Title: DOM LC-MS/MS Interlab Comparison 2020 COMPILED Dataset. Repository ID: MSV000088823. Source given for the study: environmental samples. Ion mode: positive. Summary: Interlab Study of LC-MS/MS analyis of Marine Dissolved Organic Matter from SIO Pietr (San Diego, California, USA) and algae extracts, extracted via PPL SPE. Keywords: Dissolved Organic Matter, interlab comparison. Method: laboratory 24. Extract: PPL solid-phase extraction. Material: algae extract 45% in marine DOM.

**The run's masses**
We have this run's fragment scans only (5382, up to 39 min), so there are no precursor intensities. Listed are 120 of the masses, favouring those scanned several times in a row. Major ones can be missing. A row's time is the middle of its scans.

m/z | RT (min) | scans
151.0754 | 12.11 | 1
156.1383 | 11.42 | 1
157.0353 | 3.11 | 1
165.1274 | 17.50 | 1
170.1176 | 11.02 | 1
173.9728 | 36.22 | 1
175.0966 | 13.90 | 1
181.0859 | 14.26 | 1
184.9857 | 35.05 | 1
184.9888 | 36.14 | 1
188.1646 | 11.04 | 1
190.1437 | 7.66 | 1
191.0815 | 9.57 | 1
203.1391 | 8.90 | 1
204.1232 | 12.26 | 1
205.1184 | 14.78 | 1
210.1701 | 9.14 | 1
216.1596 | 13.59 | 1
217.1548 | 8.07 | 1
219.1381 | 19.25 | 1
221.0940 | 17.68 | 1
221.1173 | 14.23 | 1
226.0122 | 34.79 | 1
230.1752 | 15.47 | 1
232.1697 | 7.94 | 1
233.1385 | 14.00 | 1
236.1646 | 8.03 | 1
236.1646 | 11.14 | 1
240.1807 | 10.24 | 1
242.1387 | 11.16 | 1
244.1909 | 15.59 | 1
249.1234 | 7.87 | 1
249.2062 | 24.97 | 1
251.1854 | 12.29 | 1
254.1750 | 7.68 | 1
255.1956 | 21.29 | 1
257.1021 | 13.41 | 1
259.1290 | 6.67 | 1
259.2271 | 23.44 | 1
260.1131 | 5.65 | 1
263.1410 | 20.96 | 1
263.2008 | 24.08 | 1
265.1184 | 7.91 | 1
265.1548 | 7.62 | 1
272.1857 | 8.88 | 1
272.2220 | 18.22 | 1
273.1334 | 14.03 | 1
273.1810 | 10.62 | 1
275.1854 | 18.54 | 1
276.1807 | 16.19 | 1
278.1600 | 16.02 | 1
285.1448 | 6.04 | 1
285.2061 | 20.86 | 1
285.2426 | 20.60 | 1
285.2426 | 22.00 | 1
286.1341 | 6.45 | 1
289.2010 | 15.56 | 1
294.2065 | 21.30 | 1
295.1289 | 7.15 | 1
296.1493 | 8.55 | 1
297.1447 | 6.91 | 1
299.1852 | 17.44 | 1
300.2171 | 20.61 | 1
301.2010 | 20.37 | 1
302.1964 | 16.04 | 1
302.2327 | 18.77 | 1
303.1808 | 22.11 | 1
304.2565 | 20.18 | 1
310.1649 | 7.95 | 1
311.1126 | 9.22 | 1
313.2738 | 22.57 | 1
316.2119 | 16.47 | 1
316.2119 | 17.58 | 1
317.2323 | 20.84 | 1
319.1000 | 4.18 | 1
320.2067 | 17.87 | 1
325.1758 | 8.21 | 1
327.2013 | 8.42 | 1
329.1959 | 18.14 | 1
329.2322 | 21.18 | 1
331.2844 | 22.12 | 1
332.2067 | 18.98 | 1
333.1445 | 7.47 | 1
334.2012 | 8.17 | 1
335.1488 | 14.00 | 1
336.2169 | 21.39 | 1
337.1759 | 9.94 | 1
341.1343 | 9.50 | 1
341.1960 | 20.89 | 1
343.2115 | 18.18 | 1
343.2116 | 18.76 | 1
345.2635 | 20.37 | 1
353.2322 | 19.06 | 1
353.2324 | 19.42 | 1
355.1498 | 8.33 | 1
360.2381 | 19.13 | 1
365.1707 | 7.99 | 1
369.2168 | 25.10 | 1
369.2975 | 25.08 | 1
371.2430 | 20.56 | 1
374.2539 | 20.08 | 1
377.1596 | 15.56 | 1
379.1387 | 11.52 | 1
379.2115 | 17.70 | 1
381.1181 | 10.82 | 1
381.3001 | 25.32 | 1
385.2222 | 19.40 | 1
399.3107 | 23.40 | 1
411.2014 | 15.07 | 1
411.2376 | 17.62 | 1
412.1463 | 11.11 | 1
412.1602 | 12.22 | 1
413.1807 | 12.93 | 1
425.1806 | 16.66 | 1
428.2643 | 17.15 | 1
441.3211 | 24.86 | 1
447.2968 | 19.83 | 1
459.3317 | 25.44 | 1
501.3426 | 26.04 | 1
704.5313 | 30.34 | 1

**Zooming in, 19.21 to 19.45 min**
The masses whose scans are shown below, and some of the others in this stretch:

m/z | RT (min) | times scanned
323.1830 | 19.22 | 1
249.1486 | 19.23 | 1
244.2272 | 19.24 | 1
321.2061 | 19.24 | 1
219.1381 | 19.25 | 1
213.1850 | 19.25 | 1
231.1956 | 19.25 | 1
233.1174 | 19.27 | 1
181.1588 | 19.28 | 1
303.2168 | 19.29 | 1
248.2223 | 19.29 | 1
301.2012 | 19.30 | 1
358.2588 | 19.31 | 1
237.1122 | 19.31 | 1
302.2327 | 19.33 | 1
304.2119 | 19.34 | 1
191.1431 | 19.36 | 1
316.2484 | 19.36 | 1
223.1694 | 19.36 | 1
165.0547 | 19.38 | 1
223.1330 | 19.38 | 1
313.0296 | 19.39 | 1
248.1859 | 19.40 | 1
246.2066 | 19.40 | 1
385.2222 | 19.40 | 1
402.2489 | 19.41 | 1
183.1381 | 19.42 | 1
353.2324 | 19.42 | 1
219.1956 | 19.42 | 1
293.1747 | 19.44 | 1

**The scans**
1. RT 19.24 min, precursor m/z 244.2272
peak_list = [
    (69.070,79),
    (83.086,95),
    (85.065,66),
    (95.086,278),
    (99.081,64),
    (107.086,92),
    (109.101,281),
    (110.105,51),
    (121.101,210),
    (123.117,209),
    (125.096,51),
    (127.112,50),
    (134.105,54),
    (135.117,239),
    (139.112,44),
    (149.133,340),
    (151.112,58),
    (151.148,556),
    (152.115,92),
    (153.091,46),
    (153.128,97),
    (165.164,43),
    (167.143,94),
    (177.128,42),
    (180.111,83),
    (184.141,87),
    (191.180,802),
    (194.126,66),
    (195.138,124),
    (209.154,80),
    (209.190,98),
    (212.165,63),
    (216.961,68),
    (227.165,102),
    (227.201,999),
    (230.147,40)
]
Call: Ion formula C14H30NO2+; adduct and structure open.
Fragment ions: 227.201 = C14H27O2+ (NH3 lost); 209.190 = C14H25O+ (H2O + NH3 lost); 191.180 = C14H23+ (2 H2O + NH3 lost); 167.143 = C11H19O+; 165.164 = C12H21+; 151.148 = C11H19+; 149.133 = C11H17+; 127.112 = C8H15O+; 125.096 = C8H13O+; 123.117 = C9H15+; 121.101 = C9H13+; 109.101 = C8H13+; 107.086 = C8H11+; 99.081 = C6H11O+; 95.086 = C7H11+; 85.065 = C5H9O+; 83.086 = C6H11+; 69.070 = C5H9+

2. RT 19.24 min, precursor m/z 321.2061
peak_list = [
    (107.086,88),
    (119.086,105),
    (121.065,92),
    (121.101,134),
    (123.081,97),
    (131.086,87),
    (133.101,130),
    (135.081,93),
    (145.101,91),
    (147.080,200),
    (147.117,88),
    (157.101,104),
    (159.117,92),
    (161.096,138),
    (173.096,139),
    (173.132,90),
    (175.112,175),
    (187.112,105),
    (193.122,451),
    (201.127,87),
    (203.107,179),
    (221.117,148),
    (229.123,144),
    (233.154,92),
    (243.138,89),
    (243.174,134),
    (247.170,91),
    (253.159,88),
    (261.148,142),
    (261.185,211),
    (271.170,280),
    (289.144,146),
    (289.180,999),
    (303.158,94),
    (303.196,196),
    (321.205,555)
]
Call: Ion formula C19H29O4+; adduct and structure open.
Fragment ions: 321.205 = C19H29O4+ precursor; 303.196 = C19H27O3+ (H2O lost); 289.180 = C18H25O3+ (CH4O lost); 271.170 = C18H23O2+; 261.185 = C17H25O2+ (C2H4O2 lost); 261.148 = C16H21O3+ (C3H8O lost); 253.159 = C18H21O+; 247.170 = C16H23O2+ (C3H6O2 lost); 243.174 = C17H23O+ (C2H6O3 lost); 243.138 = C16H19O2+; 233.154 = C15H21O2+ (C4H8O2 lost); 221.117 = C13H17O3+; 203.107 = C13H15O2+; 201.127 = C14H17O+; 193.122 = C12H17O2+; 187.112 = C13H15O+; 175.112 = C12H15O+; 173.132 = C13H17+; 173.096 = C12H13O+; 161.096 = C11H13O+; 159.117 = C12H15+; 157.101 = C12H13+; 147.117 = C11H15+; 147.080 = C10H11O+; 145.101 = C11H13+; 135.081 = C9H11O+; 133.101 = C10H13+; 131.086 = C10H11+; 123.081 = C8H11O+; 121.101 = C9H13+; 121.065 = C8H9O+; 119.086 = C9H11+; 107.086 = C8H11+

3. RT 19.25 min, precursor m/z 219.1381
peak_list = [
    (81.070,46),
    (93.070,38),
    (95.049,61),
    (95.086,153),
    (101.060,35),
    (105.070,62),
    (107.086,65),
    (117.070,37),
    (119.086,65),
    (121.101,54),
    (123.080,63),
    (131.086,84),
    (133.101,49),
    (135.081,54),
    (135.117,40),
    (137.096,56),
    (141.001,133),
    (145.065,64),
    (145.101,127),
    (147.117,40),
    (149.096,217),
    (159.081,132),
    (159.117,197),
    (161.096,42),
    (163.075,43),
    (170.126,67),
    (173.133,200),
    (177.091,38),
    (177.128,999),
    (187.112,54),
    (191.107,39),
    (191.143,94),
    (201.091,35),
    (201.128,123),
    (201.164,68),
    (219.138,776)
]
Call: Ion formula C14H19O2+; adduct and structure open.
Fragment ions: 219.138 = C14H19O2+ precursor; 201.128 = C14H17O+ (H2O lost); 191.143 = C13H19O+ (CO lost); 187.112 = C13H15O+ (CH4O lost); 177.128 = C12H17O+ (C2H2O lost); 173.133 = C13H17+ (CH2O2 lost); 163.075 = C10H11O2+ (C4H8 lost); 161.096 = C11H13O+ (C3H6O lost); 159.117 = C12H15+ (C2H4O2 lost); 159.081 = C11H11O+ (C3H8O lost); 149.096 = C10H13O+ (C4H6O lost); 147.117 = C11H15+ (C3H4O2 lost); 145.101 = C11H13+ (C3H6O2 lost); 145.065 = C10H9O+ (C4H10O lost); 137.096 = C9H13O+ (C5H6O lost); 135.081 = C9H11O+ (C5H8O lost); 133.101 = C10H13+ (C4H6O2 lost); 131.086 = C10H11+ (C4H8O2 lost); 123.080 = C8H11O+ (C6H8O lost); 121.101 = C9H13+ (C5H6O2 lost); 119.086 = C9H11+; 107.086 = C8H11+; 105.070 = C8H9+; 95.086 = C7H11+; 95.049 = C6H7O+; 81.070 = C6H9+

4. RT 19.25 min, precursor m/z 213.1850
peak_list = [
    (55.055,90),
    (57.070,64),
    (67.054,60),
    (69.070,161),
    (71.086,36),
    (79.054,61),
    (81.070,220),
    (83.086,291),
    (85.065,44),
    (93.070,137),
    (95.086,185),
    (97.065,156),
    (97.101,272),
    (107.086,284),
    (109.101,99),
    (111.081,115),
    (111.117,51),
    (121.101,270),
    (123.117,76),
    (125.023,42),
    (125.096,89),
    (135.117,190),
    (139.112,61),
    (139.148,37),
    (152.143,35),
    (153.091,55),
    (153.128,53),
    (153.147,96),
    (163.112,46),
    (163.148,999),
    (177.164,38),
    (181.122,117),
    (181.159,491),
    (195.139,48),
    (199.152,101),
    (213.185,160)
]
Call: Ion formula C13H25O2+; adduct and structure open.
Ranked candidates for C13H26O3 [M+H-H2O]+: 0.07 methyl 5-hydroxydodecanoate, CCCCCCCC(O)CCCC(=O)OC; 0.05 methyl 10-hydroxydodecanoate, CCC(O)CCCCCCCCC(=O)OC; 0.03 methyl 4-hydroxydodecanoate, CCCCCCCCC(O)CCC(=O)OC; 0.85 none of these
Fragment ions: 213.185 = C13H25O2+ precursor; 181.159 = C12H21O+ (CH4O lost); 163.148 = C12H19+; 153.128 = C10H17O+ (C3H8O lost); 139.112 = C9H15O+ (C4H10O lost); 135.117 = C10H15+; 125.096 = C8H13O+ (C5H12O lost); 123.117 = C9H15+ (C4H10O2 lost); 111.117 = C8H15+; 111.081 = C7H11O+; 109.101 = C8H13+; 107.086 = C8H11+; 97.101 = C7H13+; 97.065 = C6H9O+; 95.086 = C7H11+; 93.070 = C7H9+; 85.065 = C5H9O+; 83.086 = C6H11+; 81.070 = C6H9+; 79.054 = C6H7+; 69.070 = C5H9+; 67.054 = C5H7+; 57.070 = C4H9+; 55.055 = C4H7+

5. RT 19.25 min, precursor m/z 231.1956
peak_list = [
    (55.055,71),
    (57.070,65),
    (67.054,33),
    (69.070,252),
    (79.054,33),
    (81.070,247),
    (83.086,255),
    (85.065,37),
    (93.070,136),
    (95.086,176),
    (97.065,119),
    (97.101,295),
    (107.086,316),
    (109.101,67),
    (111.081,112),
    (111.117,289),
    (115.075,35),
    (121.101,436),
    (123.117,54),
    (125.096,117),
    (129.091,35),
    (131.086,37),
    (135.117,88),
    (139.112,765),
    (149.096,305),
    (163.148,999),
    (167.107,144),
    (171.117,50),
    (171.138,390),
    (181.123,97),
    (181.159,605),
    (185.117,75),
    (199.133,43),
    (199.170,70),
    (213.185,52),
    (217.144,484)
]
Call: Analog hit: 12-Hydroxy lauric acid | O=C(O)CCCCCCCCCCCO | [M+H]+ | delta +14.0157 | +CH2. 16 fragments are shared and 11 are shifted. Likely C13H26O3, observed as [M+H]+. The formula is firmer than the structure.
Fragment ions: 213.185 = C13H25O2+ (H2O lost); 199.170 = C12H23O2+ (CH4O lost); 181.159 = C12H21O+; 163.148 = C12H19+; 135.117 = C10H15+; 129.091 = C7H13O2+; 125.096 = C8H13O+; 123.117 = C9H15+; 121.101 = C9H13+; 115.075 = C6H11O2+; 111.117 = C8H15+; 111.081 = C7H11O+; 109.101 = C8H13+; 107.086 = C8H11+; 97.101 = C7H13+; 97.065 = C6H9O+; 95.086 = C7H11+; 93.070 = C7H9+; 85.065 = C5H9O+; 83.086 = C6H11+; 81.070 = C6H9+; 79.054 = C6H7+; 69.070 = C5H9+; 67.054 = C5H7+; 57.070 = C4H9+; 55.055 = C4H7+

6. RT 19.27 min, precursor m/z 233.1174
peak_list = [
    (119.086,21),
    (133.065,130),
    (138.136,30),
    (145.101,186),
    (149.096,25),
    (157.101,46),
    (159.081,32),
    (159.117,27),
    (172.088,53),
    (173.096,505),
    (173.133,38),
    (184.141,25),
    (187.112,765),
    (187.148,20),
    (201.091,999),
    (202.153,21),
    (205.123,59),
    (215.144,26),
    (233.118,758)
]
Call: Ion formula C14H17O3+; adduct and structure open.
Fragment ions: 233.118 = C14H17O3+ precursor; 205.123 = C13H17O2+ (CO lost); 201.091 = C13H13O2+ (CH4O lost); 187.112 = C13H15O+ (CH2O2 lost); 173.096 = C12H13O+ (C2H4O2 lost); 157.101 = C12H13+ (C2H4O3 lost); 145.101 = C11H13+ (C3H4O3 lost); 133.065 = C9H9O+

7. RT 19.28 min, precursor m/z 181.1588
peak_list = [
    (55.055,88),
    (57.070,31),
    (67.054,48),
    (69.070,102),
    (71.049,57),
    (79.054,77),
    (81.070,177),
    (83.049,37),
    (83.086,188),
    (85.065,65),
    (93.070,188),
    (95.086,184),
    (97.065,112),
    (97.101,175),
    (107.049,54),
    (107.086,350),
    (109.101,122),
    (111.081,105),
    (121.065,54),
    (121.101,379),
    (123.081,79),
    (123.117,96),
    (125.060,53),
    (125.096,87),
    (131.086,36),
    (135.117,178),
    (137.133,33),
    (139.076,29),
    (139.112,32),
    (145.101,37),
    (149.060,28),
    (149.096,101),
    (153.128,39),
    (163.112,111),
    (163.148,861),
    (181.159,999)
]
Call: Ion formula C12H21O+; adduct and structure open.
Fragment ions: 181.159 = C12H21O+ precursor; 163.148 = C12H19+ (H2O lost); 153.128 = C10H17O+ (C2H4 lost); 135.117 = C10H15+ (C2H6O lost); 125.096 = C8H13O+ (C4H8 lost); 123.117 = C9H15+ (C3H6O lost); 123.081 = C8H11O+ (C4H10 lost); 121.101 = C9H13+ (C3H8O lost); 111.081 = C7H11O+ (C5H10 lost); 109.101 = C8H13+ (C4H8O lost); 107.086 = C8H11+ (C4H10O lost); 97.101 = C7H13+ (C5H8O lost); 97.065 = C6H9O+ (C6H12 lost); 95.086 = C7H11+ (C5H10O lost); 93.070 = C7H9+ (C5H12O lost); 85.065 = C5H9O+ (C7H12 lost); 83.086 = C6H11+ (C6H10O lost); 83.049 = C5H7O+ (C7H14 lost); 81.070 = C6H9+; 79.054 = C6H7+; 71.049 = C4H7O+; 69.070 = C5H9+; 67.054 = C5H7+; 55.055 = C4H7+

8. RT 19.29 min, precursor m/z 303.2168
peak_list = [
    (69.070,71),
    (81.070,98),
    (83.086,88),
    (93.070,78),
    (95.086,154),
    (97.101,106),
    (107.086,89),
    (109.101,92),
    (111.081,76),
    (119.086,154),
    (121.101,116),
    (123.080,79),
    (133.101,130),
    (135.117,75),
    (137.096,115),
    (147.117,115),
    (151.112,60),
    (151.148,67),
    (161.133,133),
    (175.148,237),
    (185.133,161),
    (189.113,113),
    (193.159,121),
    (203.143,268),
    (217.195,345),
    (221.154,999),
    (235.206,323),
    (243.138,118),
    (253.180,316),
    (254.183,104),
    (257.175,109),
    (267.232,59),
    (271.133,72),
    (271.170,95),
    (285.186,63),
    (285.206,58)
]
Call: C16H31O5+; most likely C16H30O5 as [M+H]+. No structure assigned.
Fragment ions: 285.206 = C16H29O4+ (H2O lost); 257.175 = C14H25O4+ (C2H6O lost); 253.180 = C15H25O3+; 221.154 = C14H21O2+; 203.143 = C14H19O+; 193.159 = C13H21O+; 189.113 = C9H17O4+; 185.133 = C14H17+; 175.148 = C13H19+; 161.133 = C12H17+; 151.148 = C11H19+; 151.112 = C10H15O+; 147.117 = C11H15+; 137.096 = C9H13O+; 135.117 = C10H15+; 133.101 = C10H13+; 123.080 = C8H11O+; 121.101 = C9H13+; 119.086 = C9H11+; 111.081 = C7H11O+; 109.101 = C8H13+; 107.086 = C8H11+; 97.101 = C7H13+; 95.086 = C7H11+; 93.070 = C7H9+; 83.086 = C6H11+; 81.070 = C6H9+; 69.070 = C5H9+

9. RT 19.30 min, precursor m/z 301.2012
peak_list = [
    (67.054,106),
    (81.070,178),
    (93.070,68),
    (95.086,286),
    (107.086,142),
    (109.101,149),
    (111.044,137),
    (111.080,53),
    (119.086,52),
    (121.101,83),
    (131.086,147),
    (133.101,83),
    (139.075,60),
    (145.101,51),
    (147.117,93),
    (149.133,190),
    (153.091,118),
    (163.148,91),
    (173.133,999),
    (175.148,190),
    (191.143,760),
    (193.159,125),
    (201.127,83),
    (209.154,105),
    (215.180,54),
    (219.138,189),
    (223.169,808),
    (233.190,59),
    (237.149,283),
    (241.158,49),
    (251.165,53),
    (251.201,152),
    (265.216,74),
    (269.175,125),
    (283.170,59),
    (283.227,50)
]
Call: C16H29O5+; most likely C16H28O5 as [M+H]+. No structure assigned.
Fragment ions: 269.175 = C15H25O4+ (CH4O lost); 251.165 = C15H23O3+; 237.149 = C14H21O3+; 223.169 = C14H23O2+ (C2H6O3 lost); 219.138 = C14H19O2+; 209.154 = C13H21O2+ (C3H8O3 lost); 201.127 = C14H17O+; 193.159 = C13H21O+; 191.143 = C13H19O+; 175.148 = C13H19+; 173.133 = C13H17+; 163.148 = C12H19+; 153.091 = C9H13O2+; 149.133 = C11H17+; 147.117 = C11H15+; 145.101 = C11H13+; 139.075 = C8H11O2+; 133.101 = C10H13+; 131.086 = C10H11+; 121.101 = C9H13+; 119.086 = C9H11+; 111.080 = C7H11O+; 111.044 = C6H7O2+; 109.101 = C8H13+; 107.086 = C8H11+; 95.086 = C7H11+; 93.070 = C7H9+; 81.070 = C6H9+; 67.054 = C5H7+

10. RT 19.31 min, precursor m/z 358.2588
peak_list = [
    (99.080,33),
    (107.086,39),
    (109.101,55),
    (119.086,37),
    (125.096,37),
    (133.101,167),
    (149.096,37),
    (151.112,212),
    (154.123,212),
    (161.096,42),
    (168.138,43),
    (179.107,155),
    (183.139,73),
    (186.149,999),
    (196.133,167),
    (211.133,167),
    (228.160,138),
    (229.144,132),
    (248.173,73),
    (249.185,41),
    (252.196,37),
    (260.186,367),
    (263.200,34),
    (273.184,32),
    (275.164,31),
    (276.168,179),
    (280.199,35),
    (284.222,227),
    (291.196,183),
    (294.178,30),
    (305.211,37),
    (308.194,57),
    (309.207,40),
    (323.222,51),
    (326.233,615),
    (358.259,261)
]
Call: C19H36NO5+; most likely C19H35NO5 as [M+H]+. No structure assigned.
Fragment ions: 358.259 = C19H36NO5+ precursor; 326.233 = C18H32NO4+ (CH4O lost); 323.222 = C19H31O4+ (H2O + NH3 lost); 291.196 = C18H27O3+; 284.222 = C16H30NO3+ (C3H6O2 lost); 260.186 = C13H26NO4+ (C6H10O lost); 249.185 = C16H25O2+; 229.144 = C12H21O4+; 228.160 = C12H22NO3+; 211.133 = C12H19O3+; 196.133 = C11H18NO2+; 186.149 = C10H20NO2+; 183.139 = C11H19O2+; 179.107 = C11H15O2+; 168.138 = C10H18NO+; 161.096 = C11H13O+; 154.123 = C9H16NO+; 151.112 = C10H15O+; 133.101 = C10H13+; 109.101 = C8H13+

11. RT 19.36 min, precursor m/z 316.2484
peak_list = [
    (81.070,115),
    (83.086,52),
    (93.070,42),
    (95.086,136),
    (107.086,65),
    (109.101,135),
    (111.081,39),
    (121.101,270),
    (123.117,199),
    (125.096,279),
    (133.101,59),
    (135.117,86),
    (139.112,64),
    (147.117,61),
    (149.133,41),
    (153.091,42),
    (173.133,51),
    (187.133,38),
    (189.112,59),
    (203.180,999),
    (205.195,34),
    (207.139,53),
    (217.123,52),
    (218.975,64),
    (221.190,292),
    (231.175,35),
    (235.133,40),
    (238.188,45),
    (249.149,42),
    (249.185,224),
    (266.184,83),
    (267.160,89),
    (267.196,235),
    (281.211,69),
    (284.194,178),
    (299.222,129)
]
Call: Ion formula C17H34NO4+; adduct and structure open.
Fragment ions: 299.222 = C17H31O4+ (NH3 lost); 281.211 = C17H29O3+ (H2O + NH3 lost); 267.196 = C16H27O3+; 249.185 = C16H25O2+; 221.190 = C15H25O+; 203.180 = C15H23+; 189.112 = C9H17O4+; 173.133 = C13H17+; 153.091 = C9H13O2+; 149.133 = C11H17+; 147.117 = C11H15+; 139.112 = C9H15O+; 135.117 = C10H15+; 133.101 = C10H13+; 125.096 = C8H13O+; 123.117 = C9H15+; 121.101 = C9H13+; 109.101 = C8H13+; 107.086 = C8H11+; 95.086 = C7H11+; 93.070 = C7H9+; 83.086 = C6H11+; 81.070 = C6H9+

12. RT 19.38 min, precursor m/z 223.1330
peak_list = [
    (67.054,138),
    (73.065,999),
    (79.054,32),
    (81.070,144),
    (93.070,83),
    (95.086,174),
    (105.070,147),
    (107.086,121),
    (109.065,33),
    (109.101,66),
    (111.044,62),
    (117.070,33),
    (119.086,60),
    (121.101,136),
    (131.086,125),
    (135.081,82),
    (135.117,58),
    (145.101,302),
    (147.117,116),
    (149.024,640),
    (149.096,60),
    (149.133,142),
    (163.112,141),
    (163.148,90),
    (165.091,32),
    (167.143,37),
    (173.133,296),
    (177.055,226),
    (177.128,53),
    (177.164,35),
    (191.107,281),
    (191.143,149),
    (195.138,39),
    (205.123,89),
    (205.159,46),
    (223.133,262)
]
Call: Ion formula C13H19O3+; adduct and structure open.
Fragment ions: 223.133 = C13H19O3+ precursor; 205.123 = C13H17O2+ (H2O lost); 191.107 = C12H15O2+ (CH4O lost); 177.128 = C12H17O+ (CH2O2 lost); 163.112 = C11H15O+ (C2H4O2 lost); 149.133 = C11H17+ (C2H2O3 lost); 149.096 = C10H13O+ (C3H6O2 lost); 147.117 = C11H15+ (C2H4O3 lost); 145.101 = C11H13+ (C2H6O3 lost); 135.117 = C10H15+ (C3H4O3 lost); 135.081 = C9H11O+ (C4H8O2 lost); 131.086 = C10H11+ (C3H8O3 lost); 121.101 = C9H13+; 119.086 = C9H11+; 111.044 = C6H7O2+; 109.101 = C8H13+; 107.086 = C8H11+; 105.070 = C8H9+; 95.086 = C7H11+; 93.070 = C7H9+; 81.070 = C6H9+; 73.065 = C4H9O+; 67.054 = C5H7+

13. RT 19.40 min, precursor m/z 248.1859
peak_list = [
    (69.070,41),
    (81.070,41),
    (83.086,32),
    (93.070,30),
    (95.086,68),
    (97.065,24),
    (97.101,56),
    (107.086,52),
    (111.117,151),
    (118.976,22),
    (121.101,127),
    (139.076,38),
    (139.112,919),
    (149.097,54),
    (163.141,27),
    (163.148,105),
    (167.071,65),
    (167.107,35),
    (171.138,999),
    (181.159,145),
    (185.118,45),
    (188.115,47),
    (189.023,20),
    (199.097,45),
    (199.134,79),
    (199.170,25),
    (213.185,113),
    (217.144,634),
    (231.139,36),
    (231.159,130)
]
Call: C12H26NO4+; most likely C12H22O4 as [M+NH4]+. No structure assigned.
Fragment ions: 231.159 = C12H23O4+ (NH3 lost); 217.144 = C11H21O4+ (CH5N lost); 199.134 = C11H19O3+; 185.118 = C10H17O3+; 171.138 = C10H19O2+ (C2H7NO2 lost); 149.097 = C10H13O+; 139.112 = C9H15O+; 121.101 = C9H13+; 111.117 = C8H15+; 107.086 = C8H11+; 97.101 = C7H13+; 95.086 = C7H11+; 81.070 = C6H9+; 69.070 = C5H9+

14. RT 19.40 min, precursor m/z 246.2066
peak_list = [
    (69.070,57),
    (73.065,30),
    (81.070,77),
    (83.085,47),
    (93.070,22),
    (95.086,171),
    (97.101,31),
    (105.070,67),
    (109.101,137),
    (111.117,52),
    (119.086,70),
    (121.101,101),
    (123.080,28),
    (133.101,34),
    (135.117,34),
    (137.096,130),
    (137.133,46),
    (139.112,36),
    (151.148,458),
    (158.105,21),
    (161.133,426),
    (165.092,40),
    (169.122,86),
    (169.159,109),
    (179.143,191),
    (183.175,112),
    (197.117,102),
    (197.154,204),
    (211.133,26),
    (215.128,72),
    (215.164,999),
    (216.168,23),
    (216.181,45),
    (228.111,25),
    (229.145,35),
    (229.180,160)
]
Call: Ion formula C13H28NO3+; adduct and structure open.
Fragment ions: 229.180 = C13H25O3+ (NH3 lost); 215.164 = C12H23O3+ (CH5N lost); 197.154 = C12H21O2+; 183.175 = C12H23O+ (CH5NO2 lost); 179.143 = C12H19O+; 169.159 = C11H21O+ (C2H7NO2 lost); 169.122 = C10H17O2+; 161.133 = C12H17+; 151.148 = C11H19+; 137.133 = C10H17+; 121.101 = C9H13+; 119.086 = C9H11+; 111.117 = C8H15+; 109.101 = C8H13+; 105.070 = C8H9+; 95.086 = C7H11+; 83.085 = C6H11+; 81.070 = C6H9+; 69.070 = C5H9+

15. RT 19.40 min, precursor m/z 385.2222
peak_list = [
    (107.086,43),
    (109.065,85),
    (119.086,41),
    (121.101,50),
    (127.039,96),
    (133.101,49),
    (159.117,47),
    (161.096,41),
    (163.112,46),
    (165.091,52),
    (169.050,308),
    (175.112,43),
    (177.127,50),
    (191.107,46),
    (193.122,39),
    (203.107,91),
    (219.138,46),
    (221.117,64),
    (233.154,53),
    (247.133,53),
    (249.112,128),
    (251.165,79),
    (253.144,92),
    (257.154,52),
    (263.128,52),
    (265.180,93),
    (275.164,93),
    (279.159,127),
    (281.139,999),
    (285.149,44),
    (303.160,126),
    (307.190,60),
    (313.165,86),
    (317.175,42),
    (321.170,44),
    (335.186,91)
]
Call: Ion formula C20H33O7+; adduct and structure open.
Fragment ions: 335.186 = C19H27O5+; 321.170 = C18H25O5+; 317.175 = C19H25O4+; 313.165 = C16H25O6+ (C4H8O lost); 307.190 = C18H27O4+ (C2H6O3 lost); 303.160 = C18H23O4+; 285.149 = C18H21O3+; 281.139 = C15H21O5+; 279.159 = C16H23O4+; 275.164 = C17H23O3+; 265.180 = C16H25O3+; 257.154 = C17H21O2+; 253.144 = C14H21O4+; 251.165 = C15H23O3+; 233.154 = C15H21O2+; 221.117 = C13H17O3+; 219.138 = C14H19O2+; 203.107 = C13H15O2+; 191.107 = C12H15O2+; 177.127 = C12H17O+; 175.112 = C12H15O+; 169.050 = C8H9O4+; 165.091 = C10H13O2+; 163.112 = C11H15O+; 161.096 = C11H13O+; 159.117 = C12H15+; 133.101 = C10H13+; 127.039 = C6H7O3+; 121.101 = C9H13+; 119.086 = C9H11+; 109.065 = C7H9O+; 107.086 = C8H11+

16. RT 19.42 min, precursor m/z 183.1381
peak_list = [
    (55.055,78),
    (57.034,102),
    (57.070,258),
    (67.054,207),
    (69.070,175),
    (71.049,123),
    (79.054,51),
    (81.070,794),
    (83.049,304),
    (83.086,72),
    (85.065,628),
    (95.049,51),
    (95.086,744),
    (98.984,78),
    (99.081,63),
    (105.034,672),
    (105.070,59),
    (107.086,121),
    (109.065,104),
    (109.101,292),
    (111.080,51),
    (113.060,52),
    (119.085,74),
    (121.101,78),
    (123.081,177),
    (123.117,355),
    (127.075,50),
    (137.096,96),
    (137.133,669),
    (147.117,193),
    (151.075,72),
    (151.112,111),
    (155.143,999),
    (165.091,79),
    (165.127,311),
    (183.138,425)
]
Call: Ion formula C11H19O2+; adduct and structure open. Possibly formed in the source.
Fragment ions: 183.138 = C11H19O2+ precursor; 165.127 = C11H17O+ (H2O lost); 155.143 = C10H19O+ (CO lost); 151.112 = C10H15O+ (CH4O lost); 147.117 = C11H15+ (2 H2O lost); 137.133 = C10H17+ (CH2O2 lost); 137.096 = C9H13O+ (C2H6O lost); 127.075 = C7H11O2+ (C4H8 lost); 123.117 = C9H15+ (C2H4O2 lost); 123.081 = C8H11O+ (C3H8O lost); 121.101 = C9H13+ (C2H6O2 lost); 119.085 = C9H11+; 113.060 = C6H9O2+ (C5H10 lost); 111.080 = C7H11O+ (C4H8O lost); 109.101 = C8H13+ (C3H6O2 lost); 109.065 = C7H9O+ (C4H10O lost); 107.086 = C8H11+ (C3H8O2 lost); 105.070 = C8H9+; 99.081 = C6H11O+ (C5H8O lost); 95.086 = C7H11+ (C4H8O2 lost); 95.049 = C6H7O+ (C5H12O lost); 85.065 = C5H9O+ (C6H10O lost); 83.086 = C6H11+; 83.049 = C5H7O+; 81.070 = C6H9+; 79.054 = C6H7+; 71.049 = C4H7O+; 69.070 = C5H9+; 67.054 = C5H7+; 57.070 = C4H9+; 57.034 = C3H5O+; 55.055 = C4H7+

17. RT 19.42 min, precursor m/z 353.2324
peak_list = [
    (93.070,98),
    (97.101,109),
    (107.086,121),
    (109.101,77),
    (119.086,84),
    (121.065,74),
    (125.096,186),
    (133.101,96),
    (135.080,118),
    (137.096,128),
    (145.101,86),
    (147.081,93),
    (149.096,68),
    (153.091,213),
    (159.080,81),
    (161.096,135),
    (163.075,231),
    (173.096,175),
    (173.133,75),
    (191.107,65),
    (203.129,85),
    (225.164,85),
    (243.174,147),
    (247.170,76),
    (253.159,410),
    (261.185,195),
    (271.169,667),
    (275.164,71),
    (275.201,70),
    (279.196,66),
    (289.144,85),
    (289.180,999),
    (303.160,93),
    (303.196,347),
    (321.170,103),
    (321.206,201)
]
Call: C20H33O5+; most likely C20H32O5 as [M+H]+. No structure assigned.
Fragment ions: 321.206 = C19H29O4+ (CH4O lost); 303.196 = C19H27O3+; 289.180 = C18H25O3+; 279.196 = C17H27O3+ (C3H6O2 lost); 275.201 = C18H27O2+ (C2H6O3 lost); 275.164 = C17H23O3+; 271.169 = C18H23O2+; 261.185 = C17H25O2+ (C3H8O3 lost); 253.159 = C18H21O+; 247.170 = C16H23O2+; 243.174 = C17H23O+; 225.164 = C17H21+; 203.129 = C10H19O4+; 191.107 = C12H15O2+; 173.133 = C13H17+; 173.096 = C12H13O+; 163.075 = C10H11O2+; 161.096 = C11H13O+; 159.080 = C11H11O+; 153.091 = C9H13O2+; 149.096 = C10H13O+; 147.081 = C10H11O+; 145.101 = C11H13+; 137.096 = C9H13O+; 135.080 = C9H11O+; 133.101 = C10H13+; 125.096 = C8H13O+; 121.065 = C8H9O+; 119.086 = C9H11+; 109.101 = C8H13+; 107.086 = C8H11+; 97.101 = C7H13+; 93.070 = C7H9+

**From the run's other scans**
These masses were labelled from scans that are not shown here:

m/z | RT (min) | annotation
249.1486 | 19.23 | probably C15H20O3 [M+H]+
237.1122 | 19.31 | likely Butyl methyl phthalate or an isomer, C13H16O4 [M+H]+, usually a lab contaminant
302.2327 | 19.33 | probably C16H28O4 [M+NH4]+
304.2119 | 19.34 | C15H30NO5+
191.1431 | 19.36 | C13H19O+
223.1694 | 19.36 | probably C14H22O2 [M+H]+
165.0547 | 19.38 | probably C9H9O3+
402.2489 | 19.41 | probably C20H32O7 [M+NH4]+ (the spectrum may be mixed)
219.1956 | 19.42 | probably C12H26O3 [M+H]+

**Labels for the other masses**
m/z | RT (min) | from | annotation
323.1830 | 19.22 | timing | probably [M+Na]+ of the molecule that gives 301.2012 (C16H28O5)
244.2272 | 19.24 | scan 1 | C14H30NO2+
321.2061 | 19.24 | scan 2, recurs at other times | C19H29O4+ (perhaps background, or a peak's tail)
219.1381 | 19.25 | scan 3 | C14H19O2+
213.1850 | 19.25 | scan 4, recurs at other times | C13H25O2+ (perhaps background, or a peak's tail)
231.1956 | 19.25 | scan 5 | probably C13H26O3 [M+H]+
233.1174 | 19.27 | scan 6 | C14H17O3+
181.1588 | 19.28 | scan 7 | C12H21O+
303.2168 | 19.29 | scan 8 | probably C16H30O5 [M+H]+
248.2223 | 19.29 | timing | probably [M+NH4]+ of the molecule that gives 231.1956 (C13H26O3)
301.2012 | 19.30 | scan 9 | probably C16H28O5 [M+H]+
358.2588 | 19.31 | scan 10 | probably C19H35NO5 [M+H]+
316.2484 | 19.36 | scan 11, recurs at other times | C17H34NO4+ (perhaps background, or a peak's tail)
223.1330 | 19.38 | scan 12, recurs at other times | C13H19O3+ (perhaps background, or a peak's tail)
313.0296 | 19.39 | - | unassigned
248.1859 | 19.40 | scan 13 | probably C12H22O4 [M+NH4]+
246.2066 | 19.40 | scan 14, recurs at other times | C13H28NO3+ (perhaps background, or a peak's tail)
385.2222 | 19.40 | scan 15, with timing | probably [M+H]+ of the molecule that gives 402.2489 (C20H32O7)
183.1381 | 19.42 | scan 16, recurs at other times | C11H19O2+ (perhaps background, or a peak's tail)
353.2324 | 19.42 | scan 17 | probably C20H32O5 [M+H]+
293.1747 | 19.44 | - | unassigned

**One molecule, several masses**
- At 19.25 min, 2 masses probably come from one molecule, C13H26O3: 231.1956 [M+H]+ and 248.2223 [M+NH4]+.
- At 19.30 min, 2 masses probably come from one molecule, C16H28O5: 301.2012 [M+H]+ and 323.1830 [M+Na]+.
- At 19.41 min, 2 masses probably come from one molecule, C20H32O7: 402.2489 [M+NH4]+ and 385.2222 [M+H]+.